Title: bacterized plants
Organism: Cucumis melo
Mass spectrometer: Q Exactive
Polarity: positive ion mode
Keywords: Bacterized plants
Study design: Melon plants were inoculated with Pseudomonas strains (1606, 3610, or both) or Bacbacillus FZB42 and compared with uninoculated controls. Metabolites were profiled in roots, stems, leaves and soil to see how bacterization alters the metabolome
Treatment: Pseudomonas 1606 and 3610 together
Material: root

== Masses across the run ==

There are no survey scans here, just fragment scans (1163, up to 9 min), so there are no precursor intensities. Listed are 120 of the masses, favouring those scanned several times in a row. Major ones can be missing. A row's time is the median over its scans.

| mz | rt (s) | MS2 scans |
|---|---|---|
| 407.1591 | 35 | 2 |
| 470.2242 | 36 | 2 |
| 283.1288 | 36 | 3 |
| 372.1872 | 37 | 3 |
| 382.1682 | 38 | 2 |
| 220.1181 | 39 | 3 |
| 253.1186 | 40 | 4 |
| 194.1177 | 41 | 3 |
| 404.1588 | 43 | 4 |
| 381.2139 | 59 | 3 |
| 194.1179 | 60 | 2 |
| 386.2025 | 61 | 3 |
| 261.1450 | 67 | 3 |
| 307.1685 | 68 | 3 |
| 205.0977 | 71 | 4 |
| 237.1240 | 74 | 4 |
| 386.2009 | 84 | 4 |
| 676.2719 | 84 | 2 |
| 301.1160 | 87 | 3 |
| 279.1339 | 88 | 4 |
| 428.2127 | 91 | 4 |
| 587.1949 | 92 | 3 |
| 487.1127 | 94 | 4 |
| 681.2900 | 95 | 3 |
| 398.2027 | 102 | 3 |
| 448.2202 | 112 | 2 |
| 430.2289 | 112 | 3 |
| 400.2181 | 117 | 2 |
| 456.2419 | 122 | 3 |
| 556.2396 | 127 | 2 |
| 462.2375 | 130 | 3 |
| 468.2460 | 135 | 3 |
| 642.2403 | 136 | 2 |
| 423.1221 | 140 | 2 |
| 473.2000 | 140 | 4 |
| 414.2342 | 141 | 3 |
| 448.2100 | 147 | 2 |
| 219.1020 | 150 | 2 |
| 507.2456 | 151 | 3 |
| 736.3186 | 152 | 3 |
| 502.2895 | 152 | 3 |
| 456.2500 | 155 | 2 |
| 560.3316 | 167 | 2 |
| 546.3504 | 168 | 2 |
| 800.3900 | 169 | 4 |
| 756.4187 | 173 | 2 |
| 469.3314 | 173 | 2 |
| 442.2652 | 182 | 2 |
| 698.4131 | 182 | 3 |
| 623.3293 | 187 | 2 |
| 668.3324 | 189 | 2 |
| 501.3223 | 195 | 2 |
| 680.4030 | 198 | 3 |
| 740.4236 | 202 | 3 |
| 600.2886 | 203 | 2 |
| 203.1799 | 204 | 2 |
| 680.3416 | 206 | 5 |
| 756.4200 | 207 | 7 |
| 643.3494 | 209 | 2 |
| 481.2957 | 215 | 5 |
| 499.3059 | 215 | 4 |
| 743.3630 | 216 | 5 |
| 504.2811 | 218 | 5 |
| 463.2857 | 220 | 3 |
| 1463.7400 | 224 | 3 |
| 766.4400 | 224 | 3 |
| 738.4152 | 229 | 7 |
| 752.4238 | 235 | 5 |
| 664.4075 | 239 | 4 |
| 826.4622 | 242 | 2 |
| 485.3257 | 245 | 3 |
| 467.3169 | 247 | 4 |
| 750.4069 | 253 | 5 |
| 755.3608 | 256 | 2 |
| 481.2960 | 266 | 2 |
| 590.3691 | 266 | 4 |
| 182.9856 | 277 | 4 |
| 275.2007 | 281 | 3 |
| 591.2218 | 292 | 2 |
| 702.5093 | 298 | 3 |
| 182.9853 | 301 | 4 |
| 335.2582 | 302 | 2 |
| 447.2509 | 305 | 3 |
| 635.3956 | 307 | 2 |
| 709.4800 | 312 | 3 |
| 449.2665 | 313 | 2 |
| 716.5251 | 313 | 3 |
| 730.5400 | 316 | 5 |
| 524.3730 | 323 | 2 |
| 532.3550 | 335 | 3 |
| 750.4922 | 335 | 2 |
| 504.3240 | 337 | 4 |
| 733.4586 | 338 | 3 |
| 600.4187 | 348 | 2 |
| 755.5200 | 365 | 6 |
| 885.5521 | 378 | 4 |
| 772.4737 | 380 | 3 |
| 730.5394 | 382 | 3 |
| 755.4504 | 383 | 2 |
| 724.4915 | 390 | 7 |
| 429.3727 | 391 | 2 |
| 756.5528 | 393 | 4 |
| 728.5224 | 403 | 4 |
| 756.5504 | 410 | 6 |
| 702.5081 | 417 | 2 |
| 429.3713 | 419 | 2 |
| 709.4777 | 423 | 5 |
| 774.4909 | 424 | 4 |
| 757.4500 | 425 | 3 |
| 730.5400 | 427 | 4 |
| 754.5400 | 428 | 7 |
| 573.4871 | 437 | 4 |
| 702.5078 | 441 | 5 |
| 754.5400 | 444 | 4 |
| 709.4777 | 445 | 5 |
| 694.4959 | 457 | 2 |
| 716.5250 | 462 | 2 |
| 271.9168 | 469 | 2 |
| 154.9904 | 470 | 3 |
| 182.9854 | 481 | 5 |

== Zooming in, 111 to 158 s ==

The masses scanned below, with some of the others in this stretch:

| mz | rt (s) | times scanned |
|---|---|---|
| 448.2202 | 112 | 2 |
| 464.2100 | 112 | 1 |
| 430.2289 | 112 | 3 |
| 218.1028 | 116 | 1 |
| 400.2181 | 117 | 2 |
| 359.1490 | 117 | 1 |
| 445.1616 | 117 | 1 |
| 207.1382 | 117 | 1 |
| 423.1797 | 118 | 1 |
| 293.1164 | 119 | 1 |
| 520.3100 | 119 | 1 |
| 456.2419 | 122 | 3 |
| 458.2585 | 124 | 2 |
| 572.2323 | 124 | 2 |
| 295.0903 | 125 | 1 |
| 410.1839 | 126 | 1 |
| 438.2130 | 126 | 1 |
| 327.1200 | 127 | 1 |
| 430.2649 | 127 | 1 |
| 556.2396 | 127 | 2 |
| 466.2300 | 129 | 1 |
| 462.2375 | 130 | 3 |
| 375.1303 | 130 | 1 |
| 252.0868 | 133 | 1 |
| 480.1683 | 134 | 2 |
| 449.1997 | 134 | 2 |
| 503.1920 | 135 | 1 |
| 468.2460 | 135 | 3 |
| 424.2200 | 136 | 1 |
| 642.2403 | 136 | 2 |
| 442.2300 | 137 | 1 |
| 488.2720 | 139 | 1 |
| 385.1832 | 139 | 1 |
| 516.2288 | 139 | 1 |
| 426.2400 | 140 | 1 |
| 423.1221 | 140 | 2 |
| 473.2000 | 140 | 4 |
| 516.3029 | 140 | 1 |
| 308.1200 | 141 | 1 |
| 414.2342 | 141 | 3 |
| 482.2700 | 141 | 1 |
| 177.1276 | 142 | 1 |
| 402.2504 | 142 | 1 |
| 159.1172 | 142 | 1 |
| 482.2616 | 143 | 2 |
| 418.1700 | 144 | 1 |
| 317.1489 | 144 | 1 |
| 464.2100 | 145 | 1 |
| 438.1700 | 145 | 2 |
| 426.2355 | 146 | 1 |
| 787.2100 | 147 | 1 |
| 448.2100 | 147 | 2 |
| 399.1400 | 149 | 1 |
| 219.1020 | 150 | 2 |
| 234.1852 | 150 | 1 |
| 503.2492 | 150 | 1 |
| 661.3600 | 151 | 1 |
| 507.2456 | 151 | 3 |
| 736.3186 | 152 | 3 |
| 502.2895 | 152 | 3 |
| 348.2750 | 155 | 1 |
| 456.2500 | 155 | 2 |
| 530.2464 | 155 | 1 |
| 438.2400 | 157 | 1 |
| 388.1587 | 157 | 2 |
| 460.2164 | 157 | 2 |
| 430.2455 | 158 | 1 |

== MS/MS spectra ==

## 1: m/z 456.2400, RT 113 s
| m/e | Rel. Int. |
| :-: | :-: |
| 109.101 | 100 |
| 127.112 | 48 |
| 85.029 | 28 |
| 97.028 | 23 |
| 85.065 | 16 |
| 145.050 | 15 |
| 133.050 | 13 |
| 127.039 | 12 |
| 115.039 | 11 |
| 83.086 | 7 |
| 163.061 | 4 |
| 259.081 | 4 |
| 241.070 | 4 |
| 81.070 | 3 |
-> Candidate ion formulas, none certain: C26H34NO6+, score 0.54. Assuming C26H34NO6+: assigned product ions: 163.061 C6H11O5+, 145.050 C6H9O4+, 133.050 C5H9O4+, 127.112 C8H15O+, 127.039 C6H7O3+, 115.039 C5H7O3+, 109.101 C8H13+, 97.028 C5H5O2+, 85.065 C5H9O+, 85.029 C4H5O2+, 83.086 C6H11+. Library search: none.

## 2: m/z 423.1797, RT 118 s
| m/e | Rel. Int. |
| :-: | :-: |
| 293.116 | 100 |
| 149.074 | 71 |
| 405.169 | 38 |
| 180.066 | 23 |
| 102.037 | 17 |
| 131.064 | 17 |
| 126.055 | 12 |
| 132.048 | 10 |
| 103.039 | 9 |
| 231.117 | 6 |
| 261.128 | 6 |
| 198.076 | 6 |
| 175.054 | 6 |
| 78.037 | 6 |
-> Ion C17H31N2O8S+, likely [M+H]+ of C17H30N2O8S; structure open. (p = 0.99).
Possible structures for C17H30N2O8S [M+H]+ (probability):
- CC(C)(CO)C(O)C(=O)NCCC(=O)NCCSC(=O)CC(O)CCC(=O)O: 0.11
- CC(O)(CC(=O)O)CC(=O)SCCNC(=O)CCNC(=O)C(O)C(C)(C)CO (in silico): 0.05
- not listed: 0.84
Peak formulas, by exact mass:
- 78.037 C2H8NS+
- 102.037 C4H8NS+
- 103.039 C4H7O3+
- 126.055 C6H8NO2+
- 131.064 C5H11N2S+
- 132.048 C5H10NOS+
- 149.074 C5H13N2OS+
- 180.066 C9H10NO3+
- 198.076 C9H12NO4+
- 231.117 C10H19N2O2S+
- 261.128 C11H21N2O3S+
- 293.116 C11H21N2O5S+
- 405.169 C17H29N2O7S+

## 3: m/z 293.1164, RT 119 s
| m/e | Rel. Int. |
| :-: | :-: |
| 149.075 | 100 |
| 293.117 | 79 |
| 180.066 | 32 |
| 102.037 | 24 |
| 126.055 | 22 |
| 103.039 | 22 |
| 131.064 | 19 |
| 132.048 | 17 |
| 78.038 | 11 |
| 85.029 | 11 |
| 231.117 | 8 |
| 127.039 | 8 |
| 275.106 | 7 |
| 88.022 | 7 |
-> Ion formula C11H21N2O5S+; adduct and structure open. (p = 0.91).
Peak formulas, by exact mass:
- 78.038 C2H8NS+
- 85.029 C4H5O2+
- 88.022 C3H6NS+
- 102.037 C4H8NS+
- 103.039 C4H7O3+
- 126.055 C6H8NO2+
- 127.039 C6H7O3+
- 131.064 C5H11N2S+
- 132.048 C5H10NOS+
- 149.075 C5H13N2OS+
- 180.066 C9H10NO3+
- 231.117 C10H19N2O2S+
- 275.106 C11H19N2O4S+
- 293.117 precursor

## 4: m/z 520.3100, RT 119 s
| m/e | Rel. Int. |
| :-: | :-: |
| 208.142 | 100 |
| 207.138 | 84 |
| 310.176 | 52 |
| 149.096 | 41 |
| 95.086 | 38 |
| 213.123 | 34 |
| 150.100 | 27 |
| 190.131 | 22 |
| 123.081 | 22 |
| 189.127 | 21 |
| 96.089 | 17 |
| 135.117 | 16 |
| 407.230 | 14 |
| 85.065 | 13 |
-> By mass alone: 135.117 C10H15+, 123.081 C8H11O+, 95.086 C7H11+, 85.065 C5H9O+. No confident formula. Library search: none.

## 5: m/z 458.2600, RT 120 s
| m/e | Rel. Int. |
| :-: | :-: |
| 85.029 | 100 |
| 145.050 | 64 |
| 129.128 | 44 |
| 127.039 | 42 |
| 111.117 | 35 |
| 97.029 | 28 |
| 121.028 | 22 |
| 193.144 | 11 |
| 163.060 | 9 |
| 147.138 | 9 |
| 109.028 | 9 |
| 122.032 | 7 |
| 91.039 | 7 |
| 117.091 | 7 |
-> Ion C19H40NO11+, likely [M+NH4]+ of C19H36O11; structure open. (p = 0.92). Likely class: Fatty Acyls.
Peak formulas, by exact mass:
- 85.029 C4H5O2+
- 91.039 C3H7O3+
- 97.029 C5H5O2+
- 109.028 C6H5O2+
- 111.117 C8H15+
- 117.091 C6H13O2+
- 121.028 C7H5O2+
- 127.039 C6H7O3+
- 129.128 C8H17O+
- 145.050 C6H9O4+
- 147.138 C8H19O2+
- 163.060 C6H11O5+
- 193.144 C9H21O4+

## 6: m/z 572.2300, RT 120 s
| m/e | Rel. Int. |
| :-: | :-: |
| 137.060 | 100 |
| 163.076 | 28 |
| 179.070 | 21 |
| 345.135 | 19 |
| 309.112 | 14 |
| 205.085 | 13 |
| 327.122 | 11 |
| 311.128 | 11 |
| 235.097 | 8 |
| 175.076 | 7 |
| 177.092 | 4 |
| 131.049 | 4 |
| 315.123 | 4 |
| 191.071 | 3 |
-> Candidate ion formulas, none certain: C33H34NO8+, score 0.33; C21H38N3O15+, score 0.22. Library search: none.

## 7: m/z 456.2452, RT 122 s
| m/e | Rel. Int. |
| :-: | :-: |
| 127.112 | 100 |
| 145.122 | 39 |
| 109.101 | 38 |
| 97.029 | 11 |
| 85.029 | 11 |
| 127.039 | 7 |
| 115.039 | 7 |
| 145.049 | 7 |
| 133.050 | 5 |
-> Ion C19H38NO11+, likely [M+NH4]+ of C19H34O11; structure open. (p = 0.94). Likely class: Fatty Acyls.
Possible structures for C19H34O11 [M+NH4]+ (probability):
- CCCCCC(=O)CCOC1OC(COC2OCC(O)(CO)C2O)C(O)C(O)C1O (in silico): 0.09
- CCCCCC(=O)CCOC1OC(CO)C(O)C(O)C1OC1OCC(O)(CO)C1O (in silico): 0.03
- not listed: 0.88
Peak formulas, by exact mass:
- 85.029 C4H5O2+
- 97.029 C5H5O2+
- 109.101 C8H13+
- 115.039 C5H7O3+
- 127.039 C6H7O3+
- 127.112 C8H15O+
- 133.050 C5H9O4+
- 145.049 C6H9O4+
- 145.122 C8H17O2+

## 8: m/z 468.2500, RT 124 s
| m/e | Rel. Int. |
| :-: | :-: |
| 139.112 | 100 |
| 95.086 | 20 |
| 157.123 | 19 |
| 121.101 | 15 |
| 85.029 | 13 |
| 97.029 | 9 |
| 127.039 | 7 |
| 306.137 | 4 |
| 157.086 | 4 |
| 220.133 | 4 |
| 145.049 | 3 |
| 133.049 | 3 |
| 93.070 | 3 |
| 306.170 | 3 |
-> By mass alone: 157.123 C9H17O2+, 127.039 C6H7O3+, 121.101 C9H13+, 97.029 C5H5O2+, 95.086 C7H11+, 85.029 C4H5O2+. Candidate ion formulas, none certain: C24H39NO6P+, score 0.13. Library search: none.

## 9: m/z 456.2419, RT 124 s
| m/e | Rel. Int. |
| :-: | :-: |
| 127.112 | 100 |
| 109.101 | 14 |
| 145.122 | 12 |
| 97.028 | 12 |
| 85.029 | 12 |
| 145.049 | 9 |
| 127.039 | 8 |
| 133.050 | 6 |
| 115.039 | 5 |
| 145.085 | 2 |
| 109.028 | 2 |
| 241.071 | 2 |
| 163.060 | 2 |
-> Ion C19H38NO11+, likely [M+NH4]+ of C19H34O11; structure open. (p = 0.95). Likely class: Fatty Acyls.
Peak formulas, by exact mass:
- 85.029 C4H5O2+
- 97.028 C5H5O2+
- 109.101 C8H13+
- 115.039 C5H7O3+
- 127.039 C6H7O3+
- 127.112 C8H15O+
- 133.050 C5H9O4+
- 145.049 C6H9O4+
- 145.122 C8H17O2+

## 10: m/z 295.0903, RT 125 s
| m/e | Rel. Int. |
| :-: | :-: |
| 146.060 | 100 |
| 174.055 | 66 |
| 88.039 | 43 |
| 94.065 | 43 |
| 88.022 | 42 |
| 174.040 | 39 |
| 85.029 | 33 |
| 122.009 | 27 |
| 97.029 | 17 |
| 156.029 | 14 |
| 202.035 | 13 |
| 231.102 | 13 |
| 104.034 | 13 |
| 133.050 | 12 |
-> By mass alone: 104.034 C3H6NO3+, 97.029 C5H5O2+, 94.065 C6H8N+, 88.039 C3H6NO2+, 85.029 C4H5O2+. Candidate ion formulas, none certain: C11H16N2NaO6+, score 0.17. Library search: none.

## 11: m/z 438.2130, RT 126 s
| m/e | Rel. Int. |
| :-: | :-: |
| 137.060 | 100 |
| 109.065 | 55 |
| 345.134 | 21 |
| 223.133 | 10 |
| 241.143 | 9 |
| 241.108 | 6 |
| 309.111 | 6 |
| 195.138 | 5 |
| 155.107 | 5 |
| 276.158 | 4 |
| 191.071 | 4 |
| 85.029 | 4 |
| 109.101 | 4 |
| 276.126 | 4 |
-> Ion C22H32NO8+, likely [M+NH4]+ of C22H28O8; structure open. (p = 0.86).
Peak formulas, by exact mass:
- 109.065 C7H9O+
- 137.060 C8H9O2+
- 155.107 C9H15O2+
- 195.138 C12H19O2+
- 223.133 C13H19O3+
- 241.108 C12H17O5+
- 241.143 C13H21O4+
- 309.111 C19H17O4+
- 345.134 C19H21O6+

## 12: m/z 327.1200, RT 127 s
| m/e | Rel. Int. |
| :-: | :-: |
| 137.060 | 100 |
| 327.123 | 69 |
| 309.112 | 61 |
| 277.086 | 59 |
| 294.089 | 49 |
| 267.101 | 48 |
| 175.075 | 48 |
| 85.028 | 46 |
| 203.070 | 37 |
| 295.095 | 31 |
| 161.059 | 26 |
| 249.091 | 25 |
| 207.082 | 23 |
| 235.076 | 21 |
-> By mass alone: 85.028 C4H5O2+. No confident formula. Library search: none.

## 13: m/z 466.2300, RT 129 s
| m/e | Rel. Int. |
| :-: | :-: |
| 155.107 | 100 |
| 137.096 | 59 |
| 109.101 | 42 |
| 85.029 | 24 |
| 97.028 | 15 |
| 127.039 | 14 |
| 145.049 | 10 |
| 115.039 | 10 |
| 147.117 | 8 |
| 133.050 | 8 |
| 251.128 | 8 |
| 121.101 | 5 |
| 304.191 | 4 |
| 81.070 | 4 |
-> Ion C20H36NO11+, likely [M+NH4]+ of C20H32O11; structure open. (p = 0.75).
Peak formulas, by exact mass:
- 85.029 C4H5O2+
- 97.028 C5H5O2+
- 109.101 C8H13+
- 115.039 C5H7O3+
- 121.101 C9H13+
- 127.039 C6H7O3+
- 133.050 C5H9O4+
- 137.096 C9H13O+
- 145.049 C6H9O4+
- 147.117 C11H15+
- 155.107 C9H15O2+
- 251.128 C14H19O4+

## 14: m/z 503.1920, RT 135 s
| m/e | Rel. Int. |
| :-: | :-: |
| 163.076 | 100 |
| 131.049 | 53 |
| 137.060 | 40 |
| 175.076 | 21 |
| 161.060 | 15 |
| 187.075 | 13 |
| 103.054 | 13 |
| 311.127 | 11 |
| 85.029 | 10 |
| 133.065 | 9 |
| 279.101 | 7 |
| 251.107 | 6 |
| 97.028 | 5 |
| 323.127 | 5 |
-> Ion formula C26H31O10+; adduct and structure open. (p = 0.99).
Peak formulas, by exact mass:
- 85.029 C4H5O2+
- 97.028 C5H5O2+
- 103.054 C8H7+
- 131.049 C9H7O+
- 133.065 C9H9O+
- 137.060 C8H9O2+
- 161.060 C10H9O2+
- 163.076 C10H11O2+
- 175.076 C11H11O2+
- 187.075 C12H11O2+
- 251.107 C17H15O2+
- 279.101 C18H15O3+
- 311.127 C19H19O4+
- 323.127 C20H19O4+

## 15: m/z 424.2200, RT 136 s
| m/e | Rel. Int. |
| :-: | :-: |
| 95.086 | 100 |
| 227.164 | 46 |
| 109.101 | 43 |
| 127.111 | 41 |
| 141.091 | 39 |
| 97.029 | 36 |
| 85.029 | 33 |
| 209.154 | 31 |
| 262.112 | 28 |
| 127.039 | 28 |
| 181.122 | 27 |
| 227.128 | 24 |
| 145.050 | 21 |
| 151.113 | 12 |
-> Ion formula probably C18H34NO10+. This ion alone may not settle the call. (p = 0.63).
Peak formulas, by exact mass:
- 85.029 C4H5O2+
- 95.086 C7H11+
- 97.029 C5H5O2+
- 109.101 C8H13+
- 127.039 C6H7O3+
- 127.111 C8H15O+
- 141.091 C8H13O2+
- 145.050 C6H9O4+
- 151.113 C10H15O+
- 181.122 C11H17O2+
- 209.154 C13H21O2+
- 227.128 C12H19O4+
- 227.164 C13H23O3+

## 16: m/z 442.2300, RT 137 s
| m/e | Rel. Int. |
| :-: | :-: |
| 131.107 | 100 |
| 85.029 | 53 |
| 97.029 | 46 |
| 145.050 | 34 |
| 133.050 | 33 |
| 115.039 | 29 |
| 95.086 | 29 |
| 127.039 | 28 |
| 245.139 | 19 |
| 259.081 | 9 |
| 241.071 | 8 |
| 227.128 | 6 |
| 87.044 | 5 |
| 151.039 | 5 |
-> Ion C18H36NO11+, likely [M+NH4]+ of C18H32O11; structure open. (p = 0.99). Likely class: Fatty Acyls.
Peak formulas, by exact mass:
- 85.029 C4H5O2+
- 87.044 C4H7O2+
- 95.086 C7H11+
- 97.029 C5H5O2+
- 115.039 C5H7O3+
- 127.039 C6H7O3+
- 131.107 C7H15O2+
- 133.050 C5H9O4+
- 145.050 C6H9O4+
- 151.039 C8H7O3+
- 227.128 C12H19O4+
- 241.071 C11H13O6+
- 245.139 C12H21O5+

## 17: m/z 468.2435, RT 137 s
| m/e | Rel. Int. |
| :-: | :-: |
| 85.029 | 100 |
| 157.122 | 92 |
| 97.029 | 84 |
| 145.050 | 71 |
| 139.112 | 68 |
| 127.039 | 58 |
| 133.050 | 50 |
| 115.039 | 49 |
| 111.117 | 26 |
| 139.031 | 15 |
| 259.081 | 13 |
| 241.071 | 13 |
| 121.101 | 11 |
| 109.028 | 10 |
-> Ion C20H38NO11+, likely [M+NH4]+ of C20H34O11; structure open. (p = 0.98).
Peak formulas, by exact mass:
- 85.029 C4H5O2+
- 97.029 C5H5O2+
- 109.028 C6H5O2+
- 111.117 C8H15+
- 115.039 C5H7O3+
- 121.101 C9H13+
- 127.039 C6H7O3+
- 133.050 C5H9O4+
- 139.112 C9H15O+
- 145.050 C6H9O4+
- 157.122 C9H17O2+
- 241.071 C11H13O6+

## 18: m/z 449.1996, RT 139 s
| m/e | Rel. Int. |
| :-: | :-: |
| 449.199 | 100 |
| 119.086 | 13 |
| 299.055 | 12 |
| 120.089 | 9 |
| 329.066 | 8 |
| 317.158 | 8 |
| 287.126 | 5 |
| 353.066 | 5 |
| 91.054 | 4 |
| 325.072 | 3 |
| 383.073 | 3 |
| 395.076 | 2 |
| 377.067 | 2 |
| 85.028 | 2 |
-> Ion formula probably C18H34NaO11+. A better scan would help confirm this.

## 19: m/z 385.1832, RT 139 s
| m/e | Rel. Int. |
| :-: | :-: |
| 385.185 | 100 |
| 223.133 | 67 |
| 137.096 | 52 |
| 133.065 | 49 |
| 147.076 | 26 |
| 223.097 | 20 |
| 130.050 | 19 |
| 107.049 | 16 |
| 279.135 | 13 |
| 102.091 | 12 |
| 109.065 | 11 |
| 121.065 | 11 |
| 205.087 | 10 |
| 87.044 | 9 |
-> By mass alone: 147.076 C5H11N2O3+, 137.096 C9H13O+, 130.050 C5H8NO3+, 121.065 C8H9O+, 109.065 C7H9O+, 107.049 C7H7O+, 87.044 C4H7O2+. Candidate ion formulas, none certain: C15H25N6O6+, score 0.18. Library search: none.

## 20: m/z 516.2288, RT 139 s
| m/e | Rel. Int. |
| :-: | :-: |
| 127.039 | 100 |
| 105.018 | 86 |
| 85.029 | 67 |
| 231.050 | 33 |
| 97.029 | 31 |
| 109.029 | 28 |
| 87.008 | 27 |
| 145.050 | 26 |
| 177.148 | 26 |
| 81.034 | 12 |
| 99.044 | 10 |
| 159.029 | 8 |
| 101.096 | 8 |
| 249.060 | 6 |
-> Ion C20H38NO14+, likely [M+NH4]+ of C20H34O14; structure open. (p = 0.99).
Peak formulas, by exact mass:
- 81.034 C5H5O+
- 85.029 C4H5O2+
- 87.008 C3H3O3+
- 97.029 C5H5O2+
- 99.044 C5H7O2+
- 101.096 C6H13O+
- 105.018 C3H5O4+
- 109.029 C6H5O2+
- 127.039 C6H7O3+
- 145.050 C6H9O4+
- 159.029 C6H7O5+
- 177.148 C9H21O3+
- 231.050 C9H11O7+
- 249.060 C9H13O8+

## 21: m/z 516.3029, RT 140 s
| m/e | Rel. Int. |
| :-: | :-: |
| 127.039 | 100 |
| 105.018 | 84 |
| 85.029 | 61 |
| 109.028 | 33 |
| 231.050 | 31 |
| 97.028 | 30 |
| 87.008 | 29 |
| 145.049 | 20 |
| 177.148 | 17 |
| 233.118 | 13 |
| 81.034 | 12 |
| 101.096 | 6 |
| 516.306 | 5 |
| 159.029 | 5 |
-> Ion C22H46NO12+, likely [M+NH4]+ of C22H42O12; structure open. (p = 0.93).
Peak formulas, by exact mass:
- 81.034 C5H5O+
- 85.029 C4H5O2+
- 87.008 C3H3O3+
- 97.028 C5H5O2+
- 101.096 C6H13O+
- 105.018 C3H5O4+
- 109.028 C6H5O2+
- 127.039 C6H7O3+
- 145.049 C6H9O4+
- 159.029 C6H7O5+
- 177.148 C9H21O3+
- 231.050 C9H11O7+
- 233.118 C14H17O3+
- 516.306 precursor

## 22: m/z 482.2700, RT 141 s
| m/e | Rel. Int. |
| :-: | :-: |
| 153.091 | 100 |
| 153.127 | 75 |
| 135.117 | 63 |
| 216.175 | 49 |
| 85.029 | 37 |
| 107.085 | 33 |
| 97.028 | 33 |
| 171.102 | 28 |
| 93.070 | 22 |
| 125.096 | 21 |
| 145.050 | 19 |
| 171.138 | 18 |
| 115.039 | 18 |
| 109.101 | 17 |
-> By mass alone: 171.102 C9H15O3+, 135.117 C10H15+, 115.039 C5H7O3+, 109.101 C8H13+, 107.085 C8H11+, 93.070 C7H9+, 85.029 C4H5O2+. Candidate ion formulas, none certain: C20H40N3O10+, score 0.09. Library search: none.

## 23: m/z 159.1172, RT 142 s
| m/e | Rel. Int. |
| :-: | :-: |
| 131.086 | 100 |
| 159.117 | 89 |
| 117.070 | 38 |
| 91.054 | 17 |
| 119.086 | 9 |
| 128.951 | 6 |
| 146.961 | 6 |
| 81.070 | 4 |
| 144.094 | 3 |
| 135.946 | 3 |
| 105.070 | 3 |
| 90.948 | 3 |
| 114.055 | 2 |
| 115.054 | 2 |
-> Ion formula C12H15+; adduct and structure open. May be an in-source fragment. (p = 0.97).
Peak formulas, by exact mass:
- 91.054 C7H7+
- 117.070 C9H9+
- 119.086 C9H11+
- 131.086 C10H11+
- 159.117 precursor

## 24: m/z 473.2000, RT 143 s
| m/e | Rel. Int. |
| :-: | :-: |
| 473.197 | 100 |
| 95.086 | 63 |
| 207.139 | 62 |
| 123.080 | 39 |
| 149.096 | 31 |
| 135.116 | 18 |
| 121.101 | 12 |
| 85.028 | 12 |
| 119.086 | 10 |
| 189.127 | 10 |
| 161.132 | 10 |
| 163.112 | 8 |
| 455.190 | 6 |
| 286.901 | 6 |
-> Candidate ion formulas, none certain: C22H33O11+, score 0.51; C20H34NaO11+, score 0.24; C17H33N2O13+, score 0.18. If right, neutral C22H32O11, [M+H]+. Assuming C22H33O11+: fragment formulas: 455.190 C22H31O10+, 207.139 C13H19O2+, 189.127 C13H17O+, 163.112 C11H15O+, 161.132 C12H17+, 149.096 C10H13O+, 135.116 C10H15+, 123.080 C8H11O+, 121.101 C9H13+, 119.086 C9H11+, 95.086 C7H11+, 85.028 C4H5O2+. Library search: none.

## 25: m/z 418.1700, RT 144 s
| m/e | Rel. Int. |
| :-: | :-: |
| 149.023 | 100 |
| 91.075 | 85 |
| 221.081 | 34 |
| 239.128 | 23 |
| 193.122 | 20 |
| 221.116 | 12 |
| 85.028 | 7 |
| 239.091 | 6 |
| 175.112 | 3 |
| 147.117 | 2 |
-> Ion C18H28NO10+, likely [M+NH4]+ of C18H24O10; structure open. (p = 0.79).
Peak formulas, by exact mass:
- 85.028 C4H5O2+
- 91.075 C4H11O2+
- 149.023 C8H5O3+
- 193.122 C12H17O2+
- 221.081 C12H13O4+
- 239.091 C12H15O5+
- 239.128 C13H19O4+

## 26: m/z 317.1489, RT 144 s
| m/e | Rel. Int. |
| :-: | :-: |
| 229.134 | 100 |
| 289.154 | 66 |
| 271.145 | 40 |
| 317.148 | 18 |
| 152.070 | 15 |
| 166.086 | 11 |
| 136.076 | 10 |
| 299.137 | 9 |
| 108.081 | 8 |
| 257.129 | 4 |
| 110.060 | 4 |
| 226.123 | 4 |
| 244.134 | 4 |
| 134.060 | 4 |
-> Ion C17H21N2O4+, likely [M+H]+ of C17H20N2O4; structure open. (p = 0.85).
Peak formulas, by exact mass:
- 108.081 C7H10N+
- 110.060 C6H8NO+
- 136.076 C8H10NO+
- 152.070 C8H10NO2+
- 166.086 C9H12NO2+
- 226.123 C15H16NO+
- 229.134 C14H17N2O+
- 257.129 C15H17N2O2+
- 271.145 C16H19N2O2+
- 289.154 C16H21N2O3+
- 317.148 precursor

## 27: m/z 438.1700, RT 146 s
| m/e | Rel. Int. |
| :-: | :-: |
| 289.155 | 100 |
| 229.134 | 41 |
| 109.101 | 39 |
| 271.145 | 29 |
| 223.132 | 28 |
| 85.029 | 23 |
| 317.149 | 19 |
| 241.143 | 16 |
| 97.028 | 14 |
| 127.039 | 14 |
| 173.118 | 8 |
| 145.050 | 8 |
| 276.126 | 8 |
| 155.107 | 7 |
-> By mass alone: 173.118 C9H17O3+, 155.107 C9H15O2+, 109.101 C8H13+, 85.029 C4H5O2+. Candidate ion formulas, none certain: C20H28N3O6S+, score 0.46. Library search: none.

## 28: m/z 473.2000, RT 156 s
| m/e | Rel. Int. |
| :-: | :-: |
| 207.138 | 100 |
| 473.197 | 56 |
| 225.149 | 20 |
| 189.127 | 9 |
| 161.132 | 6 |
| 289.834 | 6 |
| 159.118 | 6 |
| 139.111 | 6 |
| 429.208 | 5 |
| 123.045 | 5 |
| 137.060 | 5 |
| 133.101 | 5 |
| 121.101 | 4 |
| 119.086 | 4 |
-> By mass alone: 161.132 C12H17+, 159.118 C12H15+. Candidate ion formulas, none certain: C20H34NaO11+, score 0.50. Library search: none.

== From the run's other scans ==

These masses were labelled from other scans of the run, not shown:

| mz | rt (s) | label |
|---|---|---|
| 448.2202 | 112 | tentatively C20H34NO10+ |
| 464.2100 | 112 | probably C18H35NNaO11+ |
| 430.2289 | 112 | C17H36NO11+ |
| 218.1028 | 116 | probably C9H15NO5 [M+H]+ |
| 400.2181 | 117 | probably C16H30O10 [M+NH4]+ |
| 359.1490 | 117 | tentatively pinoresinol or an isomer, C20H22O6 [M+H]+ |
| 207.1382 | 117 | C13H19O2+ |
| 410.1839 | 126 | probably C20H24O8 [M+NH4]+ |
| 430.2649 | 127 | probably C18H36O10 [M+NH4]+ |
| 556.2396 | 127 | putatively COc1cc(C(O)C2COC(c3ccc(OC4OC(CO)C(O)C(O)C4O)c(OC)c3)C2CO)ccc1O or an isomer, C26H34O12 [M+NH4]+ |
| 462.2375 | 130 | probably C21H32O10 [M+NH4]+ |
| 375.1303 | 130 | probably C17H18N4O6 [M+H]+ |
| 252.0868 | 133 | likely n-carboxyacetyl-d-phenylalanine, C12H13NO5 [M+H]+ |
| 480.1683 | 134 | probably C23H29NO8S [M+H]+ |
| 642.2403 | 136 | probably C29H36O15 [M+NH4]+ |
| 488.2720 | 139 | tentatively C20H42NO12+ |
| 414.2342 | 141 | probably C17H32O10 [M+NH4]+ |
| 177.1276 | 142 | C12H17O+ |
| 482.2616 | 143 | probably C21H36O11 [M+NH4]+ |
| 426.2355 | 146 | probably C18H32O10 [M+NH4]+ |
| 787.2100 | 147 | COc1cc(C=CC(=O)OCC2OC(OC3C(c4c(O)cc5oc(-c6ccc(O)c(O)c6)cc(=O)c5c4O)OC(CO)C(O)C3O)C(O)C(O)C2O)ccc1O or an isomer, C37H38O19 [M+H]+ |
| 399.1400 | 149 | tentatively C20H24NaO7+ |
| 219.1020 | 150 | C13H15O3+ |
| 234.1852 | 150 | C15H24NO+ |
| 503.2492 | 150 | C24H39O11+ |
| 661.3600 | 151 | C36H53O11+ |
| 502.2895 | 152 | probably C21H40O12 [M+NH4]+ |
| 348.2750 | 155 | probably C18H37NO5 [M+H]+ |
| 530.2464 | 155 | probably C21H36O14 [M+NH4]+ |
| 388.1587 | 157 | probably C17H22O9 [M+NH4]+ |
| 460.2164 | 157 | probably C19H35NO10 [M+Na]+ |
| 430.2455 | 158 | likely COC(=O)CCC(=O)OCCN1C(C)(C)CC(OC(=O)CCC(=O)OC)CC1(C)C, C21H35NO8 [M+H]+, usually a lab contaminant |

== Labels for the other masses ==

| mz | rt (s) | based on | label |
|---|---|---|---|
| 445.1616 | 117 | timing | probably [M+Na]+ of the molecule that gives 423.1797 (C17H30N2O8S) |
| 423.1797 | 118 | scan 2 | probably C17H30N2O8S [M+H]+ |
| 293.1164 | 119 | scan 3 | C11H21N2O5S+ |
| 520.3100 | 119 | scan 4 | not assigned |
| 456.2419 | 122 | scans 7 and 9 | probably C19H34O11 [M+NH4]+ |
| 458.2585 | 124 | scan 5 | probably C19H36O11 [M+NH4]+ |
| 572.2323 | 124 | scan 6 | not assigned |
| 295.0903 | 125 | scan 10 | not assigned |
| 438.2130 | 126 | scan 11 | probably C22H28O8 [M+NH4]+ |
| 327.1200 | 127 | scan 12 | not assigned |
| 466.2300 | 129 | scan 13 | probably C20H32O11 [M+NH4]+ |
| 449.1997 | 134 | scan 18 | tentatively C18H34NaO11+ |
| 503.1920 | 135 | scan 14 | C26H31O10+ |
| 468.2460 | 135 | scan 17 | probably C20H34O11 [M+NH4]+ |
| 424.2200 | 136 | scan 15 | tentatively C18H34NO10+ |
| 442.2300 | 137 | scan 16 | probably C18H32O11 [M+NH4]+ |
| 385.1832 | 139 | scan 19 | not assigned |
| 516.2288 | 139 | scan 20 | probably C20H34O14 [M+NH4]+ |
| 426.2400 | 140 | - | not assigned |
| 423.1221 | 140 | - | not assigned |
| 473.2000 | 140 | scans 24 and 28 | not assigned |
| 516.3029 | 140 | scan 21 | probably C22H42O12 [M+NH4]+ |
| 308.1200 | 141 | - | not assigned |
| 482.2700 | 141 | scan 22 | not assigned |
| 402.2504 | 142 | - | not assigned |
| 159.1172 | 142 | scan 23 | C12H15+ |
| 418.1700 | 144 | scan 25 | probably C18H24O10 [M+NH4]+ |
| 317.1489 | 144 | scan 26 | probably C17H20N2O4 [M+H]+ |
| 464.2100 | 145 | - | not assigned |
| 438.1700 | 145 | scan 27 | not assigned |
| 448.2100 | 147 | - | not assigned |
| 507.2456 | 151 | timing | probably [M+Na]+ of the molecule that gives 502.2895 (C21H40O12) |
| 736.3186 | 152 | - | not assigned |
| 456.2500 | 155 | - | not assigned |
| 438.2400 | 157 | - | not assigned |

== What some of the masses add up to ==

- At 118 s, 2 masses probably come from one molecule, C17H30N2O8S: 423.1797 [M+H]+ and 445.1616 [M+Na]+.
- At 152 s, 2 masses probably come from one molecule, C21H40O12: 502.2895 [M+NH4]+ and 507.2456 [M+Na]+.